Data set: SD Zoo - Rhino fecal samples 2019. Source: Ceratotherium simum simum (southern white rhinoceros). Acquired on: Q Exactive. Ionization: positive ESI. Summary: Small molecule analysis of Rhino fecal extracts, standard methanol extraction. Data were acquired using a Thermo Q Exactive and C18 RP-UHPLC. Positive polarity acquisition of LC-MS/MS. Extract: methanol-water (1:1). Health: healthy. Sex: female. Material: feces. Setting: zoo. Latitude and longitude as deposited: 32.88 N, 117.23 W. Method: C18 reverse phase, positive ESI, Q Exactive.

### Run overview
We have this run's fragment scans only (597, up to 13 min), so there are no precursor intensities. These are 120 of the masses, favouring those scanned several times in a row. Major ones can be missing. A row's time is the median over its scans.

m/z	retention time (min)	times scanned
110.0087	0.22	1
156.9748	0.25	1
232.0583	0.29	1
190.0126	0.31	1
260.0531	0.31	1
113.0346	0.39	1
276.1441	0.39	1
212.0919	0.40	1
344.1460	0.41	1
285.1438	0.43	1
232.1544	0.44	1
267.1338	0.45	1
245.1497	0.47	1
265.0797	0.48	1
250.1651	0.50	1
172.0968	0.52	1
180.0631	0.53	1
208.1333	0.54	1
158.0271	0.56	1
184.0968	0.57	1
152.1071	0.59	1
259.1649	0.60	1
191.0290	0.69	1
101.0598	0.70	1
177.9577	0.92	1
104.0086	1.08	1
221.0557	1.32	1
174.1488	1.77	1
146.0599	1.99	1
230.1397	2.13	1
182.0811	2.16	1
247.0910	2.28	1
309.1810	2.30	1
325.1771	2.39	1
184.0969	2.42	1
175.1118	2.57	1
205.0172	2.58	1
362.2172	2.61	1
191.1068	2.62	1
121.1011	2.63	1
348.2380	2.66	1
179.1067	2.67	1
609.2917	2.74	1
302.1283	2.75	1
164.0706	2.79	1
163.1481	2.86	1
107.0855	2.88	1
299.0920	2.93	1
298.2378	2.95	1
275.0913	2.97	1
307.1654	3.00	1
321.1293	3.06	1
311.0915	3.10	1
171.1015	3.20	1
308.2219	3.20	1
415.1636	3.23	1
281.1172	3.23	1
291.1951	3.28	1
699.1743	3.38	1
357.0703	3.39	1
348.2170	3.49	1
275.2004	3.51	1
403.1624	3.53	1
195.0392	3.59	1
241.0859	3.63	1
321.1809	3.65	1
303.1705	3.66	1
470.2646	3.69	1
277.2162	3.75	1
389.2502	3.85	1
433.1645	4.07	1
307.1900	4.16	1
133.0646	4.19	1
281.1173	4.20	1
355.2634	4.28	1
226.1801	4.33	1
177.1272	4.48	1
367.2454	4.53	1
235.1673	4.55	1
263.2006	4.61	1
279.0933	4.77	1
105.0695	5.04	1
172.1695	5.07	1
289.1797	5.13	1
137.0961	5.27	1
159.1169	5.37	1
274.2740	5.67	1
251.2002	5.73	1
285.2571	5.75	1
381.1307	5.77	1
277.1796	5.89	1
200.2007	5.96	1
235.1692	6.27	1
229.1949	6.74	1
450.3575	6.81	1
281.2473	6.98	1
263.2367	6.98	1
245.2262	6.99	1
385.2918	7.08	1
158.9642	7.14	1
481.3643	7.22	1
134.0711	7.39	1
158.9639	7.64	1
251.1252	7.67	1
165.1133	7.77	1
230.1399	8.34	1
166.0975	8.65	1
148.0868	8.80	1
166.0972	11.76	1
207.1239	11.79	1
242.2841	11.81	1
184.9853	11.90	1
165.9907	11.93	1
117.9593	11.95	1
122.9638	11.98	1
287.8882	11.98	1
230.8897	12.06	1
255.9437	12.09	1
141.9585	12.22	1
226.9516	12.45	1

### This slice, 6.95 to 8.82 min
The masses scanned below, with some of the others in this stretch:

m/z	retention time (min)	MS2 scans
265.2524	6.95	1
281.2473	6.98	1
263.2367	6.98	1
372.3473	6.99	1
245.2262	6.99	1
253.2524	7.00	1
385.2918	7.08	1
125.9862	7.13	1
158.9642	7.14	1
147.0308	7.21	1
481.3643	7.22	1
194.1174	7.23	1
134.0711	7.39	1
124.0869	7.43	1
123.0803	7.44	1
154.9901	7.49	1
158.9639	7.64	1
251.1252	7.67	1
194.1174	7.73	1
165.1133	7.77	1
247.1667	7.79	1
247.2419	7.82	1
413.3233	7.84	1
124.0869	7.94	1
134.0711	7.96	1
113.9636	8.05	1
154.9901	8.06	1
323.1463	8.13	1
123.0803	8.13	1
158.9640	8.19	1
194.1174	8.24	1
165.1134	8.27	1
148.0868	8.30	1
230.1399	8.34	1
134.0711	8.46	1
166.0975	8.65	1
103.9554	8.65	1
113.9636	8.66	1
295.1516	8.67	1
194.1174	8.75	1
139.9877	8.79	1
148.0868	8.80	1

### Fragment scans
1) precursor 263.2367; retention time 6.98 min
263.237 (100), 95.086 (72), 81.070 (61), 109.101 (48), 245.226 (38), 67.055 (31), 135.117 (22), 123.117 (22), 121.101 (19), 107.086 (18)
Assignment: The ion is C18H31O+.
Assigned peaks: 263.237: C18H31O+ (precursor) | 245.226: C18H29+ (H2O lost) | 135.117: C10H15+ (C8H16O lost) | 123.117: C9H15+ (C9H16O lost) | 121.101: C9H13+ (C9H18O lost) | 109.101: C8H13+ (C10H18O lost) | 107.086: C8H11+ (C10H20O lost) | 95.086: C7H11+ (C11H20O lost) | 81.070: C6H9+ (C12H22O lost) | 67.055: C5H7+ (C13H24O lost)

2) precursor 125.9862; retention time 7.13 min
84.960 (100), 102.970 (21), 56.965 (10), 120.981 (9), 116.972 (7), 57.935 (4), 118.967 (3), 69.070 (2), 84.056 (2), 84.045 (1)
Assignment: Likely inorganic or metal-containing ion.

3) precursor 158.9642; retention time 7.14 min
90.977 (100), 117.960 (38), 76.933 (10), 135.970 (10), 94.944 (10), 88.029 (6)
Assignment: Likely salt cluster ion.

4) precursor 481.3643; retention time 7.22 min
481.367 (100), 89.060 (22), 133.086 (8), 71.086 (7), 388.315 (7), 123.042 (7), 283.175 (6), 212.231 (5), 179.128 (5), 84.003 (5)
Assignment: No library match. Ranked ion formulas (unconfirmed): C25H54O6P+ 0.23. Small ions: 133.086 C6H13O3+, 89.060 C4H9O2+, 71.086 C5H11+.

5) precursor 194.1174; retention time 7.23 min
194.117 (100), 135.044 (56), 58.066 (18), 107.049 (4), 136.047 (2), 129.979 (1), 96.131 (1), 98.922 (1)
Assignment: Tentatively (4-carboxyphenyl)methyl-trimethylazanium, C[N+](C)(C)Cc1ccc(C(=O)O)cc1 (C11H16NO2, [M]+).
Candidates for C11H16NO2 [M]+, with the chance of each: 58% (4-carboxyphenyl)methyl-trimethylazanium, C[N+](C)(C)Cc1ccc(C(=O)O)cc1 | 6% (3-carboxyphenyl)methyl-trimethylazanium, C[N+](C)(C)Cc1cccc(C(=O)O)c1 | 36% other
Assigned peaks: 194.117: C11H16NO2+ (precursor) | 135.044: C8H7O2+ (C3H9N lost) | 107.049: C7H7O+ (C4H9NO lost) | 58.066: C3H8N+ (C8H8O2 lost)

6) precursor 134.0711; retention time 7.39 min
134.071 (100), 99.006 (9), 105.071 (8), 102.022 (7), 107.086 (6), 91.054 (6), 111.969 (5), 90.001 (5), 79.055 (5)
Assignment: Ion formula probably C7H8N3+. This scan alone may not settle the call.

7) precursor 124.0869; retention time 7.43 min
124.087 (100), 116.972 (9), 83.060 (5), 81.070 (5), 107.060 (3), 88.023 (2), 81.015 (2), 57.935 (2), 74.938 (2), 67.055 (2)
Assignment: The ion is C6H10N3+.

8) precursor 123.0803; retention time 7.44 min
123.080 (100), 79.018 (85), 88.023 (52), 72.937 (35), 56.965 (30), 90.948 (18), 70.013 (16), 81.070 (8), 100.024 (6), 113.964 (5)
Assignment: Likely formula C8H10O ([M+H]+, ion C8H11O+).

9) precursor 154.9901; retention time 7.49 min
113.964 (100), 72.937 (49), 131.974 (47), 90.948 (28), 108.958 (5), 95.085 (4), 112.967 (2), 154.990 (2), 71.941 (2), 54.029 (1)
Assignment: Likely inorganic or metal-containing ion.

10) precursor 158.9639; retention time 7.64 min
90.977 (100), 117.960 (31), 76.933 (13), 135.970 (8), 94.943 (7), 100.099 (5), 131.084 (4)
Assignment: Likely salt cluster ion.

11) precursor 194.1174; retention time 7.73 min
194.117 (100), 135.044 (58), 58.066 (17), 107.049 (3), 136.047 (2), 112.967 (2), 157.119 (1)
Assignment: Tentatively (4-carboxyphenyl)methyl-trimethylazanium, C[N+](C)(C)Cc1ccc(C(=O)O)cc1 (C11H16NO2, [M]+).
Candidates for C11H16NO2 [M]+, with the chance of each: 58% (4-carboxyphenyl)methyl-trimethylazanium, C[N+](C)(C)Cc1ccc(C(=O)O)cc1 | 6% (3-carboxyphenyl)methyl-trimethylazanium, C[N+](C)(C)Cc1cccc(C(=O)O)c1 | 36% other
Assigned peaks: 194.117: C11H16NO2+ (precursor) | 135.044: C8H7O2+ (C3H9N lost) | 107.049: C7H7O+ (C4H9NO lost) | 58.066: C3H8N+ (C8H8O2 lost)

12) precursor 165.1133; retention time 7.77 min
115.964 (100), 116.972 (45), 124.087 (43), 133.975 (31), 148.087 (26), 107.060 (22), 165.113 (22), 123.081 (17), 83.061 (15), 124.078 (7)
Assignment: Ion formula probably C8H13N4+.

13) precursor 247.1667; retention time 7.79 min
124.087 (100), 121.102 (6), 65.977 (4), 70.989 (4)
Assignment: The ion is C12H19N6+. This scan alone may not settle the call.
Assigned peaks: 124.087: C6H10N3+ (C6H9N3 lost)

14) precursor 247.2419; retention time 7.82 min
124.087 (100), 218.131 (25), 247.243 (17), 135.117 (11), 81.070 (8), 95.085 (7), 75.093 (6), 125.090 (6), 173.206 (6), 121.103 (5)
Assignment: The ion is C18H31+. This scan alone may not settle the call. Some main peaks are unassigned, so the spectrum may be mixed.

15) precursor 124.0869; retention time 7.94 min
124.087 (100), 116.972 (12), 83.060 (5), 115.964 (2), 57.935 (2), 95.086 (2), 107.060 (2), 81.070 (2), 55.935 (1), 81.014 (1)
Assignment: The ion is C6H10N3+.

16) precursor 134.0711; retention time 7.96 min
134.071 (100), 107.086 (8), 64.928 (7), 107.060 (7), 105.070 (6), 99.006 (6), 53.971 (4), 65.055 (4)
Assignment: Ion formula probably C7H8N3+. This scan alone may not settle the call.

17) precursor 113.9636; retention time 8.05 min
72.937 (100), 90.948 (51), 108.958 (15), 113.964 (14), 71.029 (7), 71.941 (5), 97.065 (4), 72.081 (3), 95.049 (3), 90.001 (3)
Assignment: Probably not a sample metabolite as such: iron adduct ion, FeC2H4NO+.

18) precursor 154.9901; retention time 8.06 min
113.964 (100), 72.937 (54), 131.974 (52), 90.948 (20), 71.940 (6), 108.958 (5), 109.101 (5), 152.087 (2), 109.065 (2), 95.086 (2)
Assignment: Likely inorganic or metal-containing ion.

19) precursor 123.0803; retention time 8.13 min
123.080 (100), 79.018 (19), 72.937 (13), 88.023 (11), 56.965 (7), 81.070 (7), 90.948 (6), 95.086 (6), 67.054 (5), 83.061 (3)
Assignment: Likely formula C8H10O ([M+H]+, ion C8H11O+).

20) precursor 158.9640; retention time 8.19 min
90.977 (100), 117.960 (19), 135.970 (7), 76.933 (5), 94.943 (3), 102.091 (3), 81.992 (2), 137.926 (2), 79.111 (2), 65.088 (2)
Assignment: Likely salt cluster ion.

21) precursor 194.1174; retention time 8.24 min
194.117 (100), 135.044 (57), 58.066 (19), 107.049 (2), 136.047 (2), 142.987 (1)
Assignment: Tentatively (4-carboxyphenyl)methyl-trimethylazanium, C[N+](C)(C)Cc1ccc(C(=O)O)cc1 (C11H16NO2, [M]+).
Candidates for C11H16NO2 [M]+, with the chance of each: 58% (4-carboxyphenyl)methyl-trimethylazanium, C[N+](C)(C)Cc1ccc(C(=O)O)cc1 | 6% (3-carboxyphenyl)methyl-trimethylazanium, C[N+](C)(C)Cc1cccc(C(=O)O)c1 | 36% other
Assigned peaks: 194.117: C11H16NO2+ (precursor) | 135.044: C8H7O2+ (C3H9N lost) | 107.049: C7H7O+ (C4H9NO lost) | 58.066: C3H8N+ (C8H8O2 lost)

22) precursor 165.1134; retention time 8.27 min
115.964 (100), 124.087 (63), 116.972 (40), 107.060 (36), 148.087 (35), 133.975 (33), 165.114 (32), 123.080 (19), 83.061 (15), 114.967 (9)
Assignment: Ion formula probably C8H13N4+.

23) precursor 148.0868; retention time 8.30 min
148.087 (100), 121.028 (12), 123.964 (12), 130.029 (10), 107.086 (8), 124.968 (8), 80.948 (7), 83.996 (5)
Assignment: Ion formula probably C8H10N3+.

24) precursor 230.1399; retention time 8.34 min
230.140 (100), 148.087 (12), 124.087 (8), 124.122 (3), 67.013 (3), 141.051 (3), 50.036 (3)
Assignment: The ion is C12H16N5+. This scan alone may not settle the call.
Assigned peaks: 230.140: C12H16N5+ (precursor) | 148.087: C8H10N3+ (C4H6N2 lost) | 124.087: C6H10N3+ (C6H6N2 lost)

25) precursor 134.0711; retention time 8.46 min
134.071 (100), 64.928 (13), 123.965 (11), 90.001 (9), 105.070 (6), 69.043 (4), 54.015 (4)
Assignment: Ion formula probably C7H8N3+.

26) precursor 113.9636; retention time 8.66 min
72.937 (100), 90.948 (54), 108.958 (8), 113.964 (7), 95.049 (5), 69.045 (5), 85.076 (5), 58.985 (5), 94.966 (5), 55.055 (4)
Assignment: Probably not a sample metabolite as such: iron adduct ion, FeC2H4NO+.

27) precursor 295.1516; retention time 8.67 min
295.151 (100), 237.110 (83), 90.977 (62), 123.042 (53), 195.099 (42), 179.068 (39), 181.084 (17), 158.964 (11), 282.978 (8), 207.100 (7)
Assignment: Ion formula probably C14H24NaO5+.
Assigned peaks: 295.151: C14H24NaO5+ (precursor) | 237.110: C11H18NaO4+ (C3H6O lost) | 207.100: C10H16NaO3+ (C4H8O2 lost) | 195.099: C9H16NaO3+ (C5H8O2 lost) | 181.084: C8H14NaO3+ (C6H10O2 lost) | 179.068: C8H12NaO3+ (C6H12O2 lost) | 123.042: C5H8NaO2+ (C9H16O3 lost)

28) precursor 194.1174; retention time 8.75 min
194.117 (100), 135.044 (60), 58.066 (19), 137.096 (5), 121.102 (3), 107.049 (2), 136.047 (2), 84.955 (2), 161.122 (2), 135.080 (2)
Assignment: Tentatively (4-carboxyphenyl)methyl-trimethylazanium, C[N+](C)(C)Cc1ccc(C(=O)O)cc1 (C11H16NO2, [M]+).
Candidates for C11H16NO2 [M]+, with the chance of each: 56% (4-carboxyphenyl)methyl-trimethylazanium, C[N+](C)(C)Cc1ccc(C(=O)O)cc1 | 6% (3-carboxyphenyl)methyl-trimethylazanium, C[N+](C)(C)Cc1cccc(C(=O)O)c1 | 38% other
Assigned peaks: 194.117: C11H16NO2+ (precursor) | 137.096: C9H13O+ (C2H3NO lost) | 135.044: C8H7O2+ (C3H9N lost) | 121.102: C9H13+ (C2H3NO2 lost) | 107.049: C7H7O+ (C4H9NO lost) | 58.066: C3H8N+ (C8H8O2 lost)

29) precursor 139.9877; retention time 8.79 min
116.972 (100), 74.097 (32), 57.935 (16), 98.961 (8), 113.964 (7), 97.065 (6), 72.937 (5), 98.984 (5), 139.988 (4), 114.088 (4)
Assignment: Likely inorganic or metal-containing ion.

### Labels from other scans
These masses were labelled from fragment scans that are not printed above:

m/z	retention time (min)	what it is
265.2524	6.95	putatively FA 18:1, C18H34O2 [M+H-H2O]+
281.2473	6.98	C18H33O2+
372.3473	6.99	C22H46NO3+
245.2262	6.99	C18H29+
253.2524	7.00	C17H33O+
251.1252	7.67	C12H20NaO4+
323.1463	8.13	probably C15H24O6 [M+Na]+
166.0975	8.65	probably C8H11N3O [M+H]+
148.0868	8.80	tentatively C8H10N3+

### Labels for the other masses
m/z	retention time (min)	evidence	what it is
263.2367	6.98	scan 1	C18H31O+
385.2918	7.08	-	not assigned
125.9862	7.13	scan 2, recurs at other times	probably an inorganic or metal-containing ion (perhaps background, or a peak's tail)
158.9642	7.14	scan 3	probably a salt cluster ion
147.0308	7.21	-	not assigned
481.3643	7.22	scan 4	not assigned
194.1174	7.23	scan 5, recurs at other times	tentatively (4-carboxyphenyl)methyl-trimethylazanium, C11H16NO2 [M]+, usually a lab contaminant (perhaps background, or a peak's tail)
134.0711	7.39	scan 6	tentatively C7H8N3+
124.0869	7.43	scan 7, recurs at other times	probably C6H10N3+ (perhaps background, or a peak's tail)
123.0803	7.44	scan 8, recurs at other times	probably C8H10O [M+H]+ (perhaps background, or a peak's tail)
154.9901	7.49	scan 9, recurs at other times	probably an inorganic or metal-containing ion (perhaps background, or a peak's tail)
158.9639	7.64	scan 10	probably a salt cluster ion
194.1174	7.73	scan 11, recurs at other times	tentatively (4-carboxyphenyl)methyl-trimethylazanium, C11H16NO2 [M]+, usually a lab contaminant (perhaps background, or a peak's tail)
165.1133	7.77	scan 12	tentatively C8H13N4+
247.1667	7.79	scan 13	probably C12H19N6+
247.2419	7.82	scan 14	probably C18H31+ (the spectrum may be mixed)
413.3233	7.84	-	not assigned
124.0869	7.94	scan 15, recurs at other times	probably C6H10N3+ (perhaps background, or a peak's tail)
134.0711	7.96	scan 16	tentatively C7H8N3+
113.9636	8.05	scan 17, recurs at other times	probably an iron adduct ion (perhaps background, or a peak's tail)
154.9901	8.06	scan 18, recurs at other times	probably an inorganic or metal-containing ion (perhaps background, or a peak's tail)
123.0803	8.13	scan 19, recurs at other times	probably C8H10O [M+H]+ (perhaps background, or a peak's tail)
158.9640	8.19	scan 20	probably a salt cluster ion
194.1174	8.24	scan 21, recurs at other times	tentatively (4-carboxyphenyl)methyl-trimethylazanium, C11H16NO2 [M]+, usually a lab contaminant (perhaps background, or a peak's tail)
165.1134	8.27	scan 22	tentatively C8H13N4+
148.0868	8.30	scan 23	tentatively C8H10N3+
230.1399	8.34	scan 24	probably C12H16N5+
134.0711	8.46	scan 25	tentatively C7H8N3+
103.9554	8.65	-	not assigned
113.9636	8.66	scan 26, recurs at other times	probably an iron adduct ion (perhaps background, or a peak's tail)
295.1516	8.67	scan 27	tentatively C14H24NaO5+
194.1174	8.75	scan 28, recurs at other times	tentatively (4-carboxyphenyl)methyl-trimethylazanium, C11H16NO2 [M]+, usually a lab contaminant (perhaps background, or a peak's tail)
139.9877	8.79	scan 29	probably an inorganic or metal-containing ion